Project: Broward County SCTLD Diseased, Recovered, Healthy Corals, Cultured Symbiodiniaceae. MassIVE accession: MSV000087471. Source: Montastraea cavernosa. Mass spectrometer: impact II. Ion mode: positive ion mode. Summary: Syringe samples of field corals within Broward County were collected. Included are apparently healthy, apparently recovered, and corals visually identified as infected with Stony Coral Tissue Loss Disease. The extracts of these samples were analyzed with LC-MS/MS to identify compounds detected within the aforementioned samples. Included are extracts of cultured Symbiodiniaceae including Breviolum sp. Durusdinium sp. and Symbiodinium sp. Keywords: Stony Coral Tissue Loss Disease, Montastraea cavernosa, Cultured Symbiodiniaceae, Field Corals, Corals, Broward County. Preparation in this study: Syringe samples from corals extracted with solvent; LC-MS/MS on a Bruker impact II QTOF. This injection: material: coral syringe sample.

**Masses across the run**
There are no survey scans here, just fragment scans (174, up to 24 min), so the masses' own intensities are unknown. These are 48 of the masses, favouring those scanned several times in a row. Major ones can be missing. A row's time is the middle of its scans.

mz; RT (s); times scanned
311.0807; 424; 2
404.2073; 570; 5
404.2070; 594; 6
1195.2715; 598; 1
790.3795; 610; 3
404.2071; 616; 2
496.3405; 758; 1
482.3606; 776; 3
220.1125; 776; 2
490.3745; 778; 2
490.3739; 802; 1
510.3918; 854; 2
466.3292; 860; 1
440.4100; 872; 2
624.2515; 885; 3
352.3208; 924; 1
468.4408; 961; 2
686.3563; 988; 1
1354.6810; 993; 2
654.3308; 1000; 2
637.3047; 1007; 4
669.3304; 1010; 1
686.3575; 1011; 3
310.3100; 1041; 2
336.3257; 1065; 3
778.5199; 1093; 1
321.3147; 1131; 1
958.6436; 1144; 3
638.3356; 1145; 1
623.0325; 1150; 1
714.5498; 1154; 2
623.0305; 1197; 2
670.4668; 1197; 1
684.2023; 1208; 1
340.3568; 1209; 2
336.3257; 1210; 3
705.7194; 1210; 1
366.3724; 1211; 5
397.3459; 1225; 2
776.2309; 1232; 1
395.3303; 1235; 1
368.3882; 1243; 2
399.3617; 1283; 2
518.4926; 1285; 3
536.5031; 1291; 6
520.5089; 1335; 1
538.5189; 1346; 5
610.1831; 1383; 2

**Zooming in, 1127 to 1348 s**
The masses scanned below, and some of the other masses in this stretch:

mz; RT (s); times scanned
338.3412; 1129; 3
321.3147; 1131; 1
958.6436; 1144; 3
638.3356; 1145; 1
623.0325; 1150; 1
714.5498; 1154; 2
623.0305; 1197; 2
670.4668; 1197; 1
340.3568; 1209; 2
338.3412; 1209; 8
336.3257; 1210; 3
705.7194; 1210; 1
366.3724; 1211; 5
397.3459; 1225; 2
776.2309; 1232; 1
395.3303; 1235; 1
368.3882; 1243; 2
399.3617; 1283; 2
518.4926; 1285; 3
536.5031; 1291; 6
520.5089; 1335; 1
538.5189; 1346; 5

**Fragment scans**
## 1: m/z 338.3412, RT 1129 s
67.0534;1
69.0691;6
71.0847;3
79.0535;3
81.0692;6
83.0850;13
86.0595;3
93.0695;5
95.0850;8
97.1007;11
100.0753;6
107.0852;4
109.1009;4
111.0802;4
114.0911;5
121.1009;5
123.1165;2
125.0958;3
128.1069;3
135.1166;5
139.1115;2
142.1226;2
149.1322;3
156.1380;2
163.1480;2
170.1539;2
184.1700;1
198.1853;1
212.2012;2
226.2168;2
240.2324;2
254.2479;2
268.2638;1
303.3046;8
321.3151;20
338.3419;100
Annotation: [M+H]+ of FA 22:1 amide, C22H43NO; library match, given at the level the spectrum supports. (fatty acid amide).
Peaks: 338.3419 precursor; 321.3151 C22H41O+; 303.3046 C22H39+; 268.2638 C17H34NO+; 254.2479 C16H32NO+; 240.2324 C15H30NO+; 226.2168 C14H28NO+; 212.2012 C13H26NO+; 198.1853 C12H24NO+; 170.1539 C10H20NO+; 163.1480 C12H19+; 156.1380 C9H18NO+; 149.1322 C11H17+; 142.1226 C8H16NO+; 139.1115 C9H15O+; 135.1166 C10H15+; 128.1069 C7H14NO+; 125.0958 C8H13O+; 123.1165 C9H15+; 121.1009 C9H13+; 114.0911 C6H12NO+; 111.0802 C7H11O+; 109.1009 C8H13+; 107.0852 C8H11+; 100.0753 C5H10NO+; 97.1007 C7H13+; 95.0850 C7H11+; 93.0695 C7H9+; 86.0595 C4H8NO+; 83.0850 C6H11+; 81.0692 C6H9+; 79.0535 C6H7+; 71.0847 C5H11+; 69.0691 C5H9+; 67.0534 C5H7+

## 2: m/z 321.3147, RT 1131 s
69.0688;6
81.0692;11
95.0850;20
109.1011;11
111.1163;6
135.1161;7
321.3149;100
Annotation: Ion formula probably C22H41O+. Another ion of the same compound would help confirm this.
Peaks: 321.3149 precursor; 135.1161 C10H15+; 111.1163 C8H15+; 109.1011 C8H13+; 95.0850 C7H11+; 81.0692 C6H9+; 69.0688 C5H9+

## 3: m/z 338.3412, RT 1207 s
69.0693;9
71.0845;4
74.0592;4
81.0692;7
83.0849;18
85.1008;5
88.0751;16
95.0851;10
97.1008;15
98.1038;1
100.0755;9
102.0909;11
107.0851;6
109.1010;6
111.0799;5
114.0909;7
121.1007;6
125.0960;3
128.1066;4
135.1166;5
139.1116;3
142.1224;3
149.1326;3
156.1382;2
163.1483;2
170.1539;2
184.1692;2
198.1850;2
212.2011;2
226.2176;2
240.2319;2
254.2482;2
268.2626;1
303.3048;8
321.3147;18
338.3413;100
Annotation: [M+H]+ of C22H43NO. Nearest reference: FA 22:1 amide; the fit is partial. Double-bond position and branching are not determined. (fatty acid amide).
Peaks: 338.3413 precursor; 321.3147 C22H41O+; 303.3048 C22H39+; 226.2176 C14H28NO+; 212.2011 C13H26NO+; 198.1850 C12H24NO+; 184.1692 C11H22NO+; 170.1539 C10H20NO+; 163.1483 C12H19+; 156.1382 C9H18NO+; 149.1326 C11H17+; 142.1224 C8H16NO+; 139.1116 C9H15O+; 135.1166 C10H15+; 128.1066 C7H14NO+; 125.0960 C8H13O+; 121.1007 C9H13+; 114.0909 C6H12NO+; 111.0799 C7H11O+; 109.1010 C8H13+; 107.0851 C8H11+; 100.0755 C5H10NO+; 97.1008 C7H13+; 95.0851 C7H11+; 85.1008 C6H13+; 83.0849 C6H11+; 81.0692 C6H9+; 71.0845 C5H11+; 69.0693 C5H9+

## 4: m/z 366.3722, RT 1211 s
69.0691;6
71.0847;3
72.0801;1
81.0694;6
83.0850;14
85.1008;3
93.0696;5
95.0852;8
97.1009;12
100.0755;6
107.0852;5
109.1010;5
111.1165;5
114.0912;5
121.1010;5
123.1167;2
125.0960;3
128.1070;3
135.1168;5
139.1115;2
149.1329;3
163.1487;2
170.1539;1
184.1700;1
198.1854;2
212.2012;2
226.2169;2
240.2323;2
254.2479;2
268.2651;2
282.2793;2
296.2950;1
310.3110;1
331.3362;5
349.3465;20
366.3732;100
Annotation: The ion is C24H48NO+. Likely class: Fatty Acyls.
Peaks: 366.3732 precursor; 349.3465 C24H45O+; 331.3362 C24H43+; 310.3110 C20H40NO+; 296.2950 C19H38NO+; 282.2793 C18H36NO+; 268.2651 C17H34NO+; 254.2479 C16H32NO+; 240.2323 C15H30NO+; 226.2169 C14H28NO+; 212.2012 C13H26NO+; 198.1854 C12H24NO+; 184.1700 C11H22NO+; 170.1539 C10H20NO+; 163.1487 C12H19+; 149.1329 C11H17+; 139.1115 C9H15O+; 135.1168 C10H15+; 128.1070 C7H14NO+; 125.0960 C8H13O+; 123.1167 C9H15+; 121.1010 C9H13+; 114.0912 C6H12NO+; 111.1165 C8H15+; 109.1010 C8H13+; 107.0852 C8H11+; 100.0755 C5H10NO+; 97.1009 C7H13+; 95.0852 C7H11+; 93.0696 C7H9+; 85.1008 C6H13+; 83.0850 C6H11+; 81.0694 C6H9+; 72.0801 C4H10N+; 71.0847 C5H11+; 69.0691 C5H9+

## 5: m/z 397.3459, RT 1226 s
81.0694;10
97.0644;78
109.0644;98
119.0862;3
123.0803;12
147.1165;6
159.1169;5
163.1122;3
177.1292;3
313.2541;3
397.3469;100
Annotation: The ion is C28H45O+. Likely class: Steroids and steroid derivatives.
Peaks: 397.3469 precursor; 159.1169 C12H15+; 147.1165 C11H15+; 123.0803 C8H11O+; 109.0644 C7H9O+; 97.0644 C6H9O+; 81.0694 C6H9+

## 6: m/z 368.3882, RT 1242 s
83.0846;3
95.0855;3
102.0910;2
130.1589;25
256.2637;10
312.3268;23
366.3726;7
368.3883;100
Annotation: C24H50NO+; most likely C24H49NO as [M+H]+. No structure assigned. Likely class: Fatty Acyls.
Peaks: 368.3883 precursor; 312.3268 C20H42NO+; 256.2637 C16H34NO+; 130.1589 C8H20N+; 102.0910 C5H12NO+; 95.0855 C7H11+; 83.0846 C6H11+
Chance of each structure for C24H49NO [M+H]+: 29% N,N-dibutylhexadecanamide, CCCCCCCCCCCCCCCC(=O)N(CCCC)CCCC; 10% CCCCCCCCCCCCCCCC(=O)N(CC(C)C)CC(C)C (in silico); 61% something else

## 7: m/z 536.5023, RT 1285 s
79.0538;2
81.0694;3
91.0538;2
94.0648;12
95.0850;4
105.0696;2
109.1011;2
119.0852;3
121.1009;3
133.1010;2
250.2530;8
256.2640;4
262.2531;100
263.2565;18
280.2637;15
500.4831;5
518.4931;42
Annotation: C34H66NO3+; most likely C34H65NO3 as [M+H]+. No structure assigned. Likely class: Sphingolipids.
Peaks: 518.4931 C34H64NO2+; 500.4831 C34H62NO+; 280.2637 C18H34NO+; 262.2531 C18H32N+; 250.2530 C17H32N+; 94.0648 C6H8N+

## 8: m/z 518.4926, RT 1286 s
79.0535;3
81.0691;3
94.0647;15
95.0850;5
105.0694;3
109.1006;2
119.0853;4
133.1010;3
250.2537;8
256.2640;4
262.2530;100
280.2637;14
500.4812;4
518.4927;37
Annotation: The ion is C34H64NO2+.
Peaks: 518.4927 precursor; 500.4812 C34H62NO+; 280.2637 C18H34NO+; 262.2530 C18H32N+; 256.2640 C16H34NO+; 250.2537 C17H32N+; 95.0850 C7H11+; 94.0647 C6H8N+

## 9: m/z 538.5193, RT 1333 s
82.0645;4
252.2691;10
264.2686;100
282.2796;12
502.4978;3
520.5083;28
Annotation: ceramide; Cer 18:1;O2/16:0; C34H67NO3; [M+H]+. Double-bond positions are not determined.
Peaks: 520.5083 C34H66NO2+; 282.2796 C18H36NO+; 264.2686 C18H34N+; 252.2691 C17H34N+

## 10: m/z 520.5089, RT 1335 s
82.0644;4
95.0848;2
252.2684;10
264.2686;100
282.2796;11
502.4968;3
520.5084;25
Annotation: The ion is C34H66NO2+. Likely class: Sphingolipids.
Peaks: 520.5084 precursor; 282.2796 C18H36NO+; 264.2686 C18H34N+; 252.2684 C17H34N+; 82.0644 C5H8N+

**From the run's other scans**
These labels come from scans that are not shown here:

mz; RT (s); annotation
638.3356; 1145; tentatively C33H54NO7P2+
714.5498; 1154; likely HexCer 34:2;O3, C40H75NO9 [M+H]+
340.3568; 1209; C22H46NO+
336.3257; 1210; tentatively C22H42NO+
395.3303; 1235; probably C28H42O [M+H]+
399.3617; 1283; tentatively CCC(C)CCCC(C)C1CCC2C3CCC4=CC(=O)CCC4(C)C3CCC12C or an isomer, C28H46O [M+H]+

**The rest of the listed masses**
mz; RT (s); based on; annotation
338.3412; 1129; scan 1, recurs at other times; putatively FA 22:1 amide, C22H43NO [M+H]+, usually a lab contaminant (perhaps background, or a peak's tail)
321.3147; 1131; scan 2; tentatively C22H41O+
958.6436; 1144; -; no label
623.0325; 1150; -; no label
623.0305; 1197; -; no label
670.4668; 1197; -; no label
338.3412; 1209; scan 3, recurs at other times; tentatively FA 22:1 amide or an isomer, C22H43NO [M+H]+, usually a lab contaminant (perhaps background, or a peak's tail)
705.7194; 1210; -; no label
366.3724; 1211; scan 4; C24H48NO+
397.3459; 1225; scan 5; C28H45O+
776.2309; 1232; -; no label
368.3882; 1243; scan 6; probably C24H49NO [M+H]+
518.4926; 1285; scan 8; C34H64NO2+
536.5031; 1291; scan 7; probably C34H65NO3 [M+H]+
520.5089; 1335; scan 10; C34H66NO2+
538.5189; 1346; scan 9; Cer 18:1;O2/16:0, C34H67NO3 [M+H]+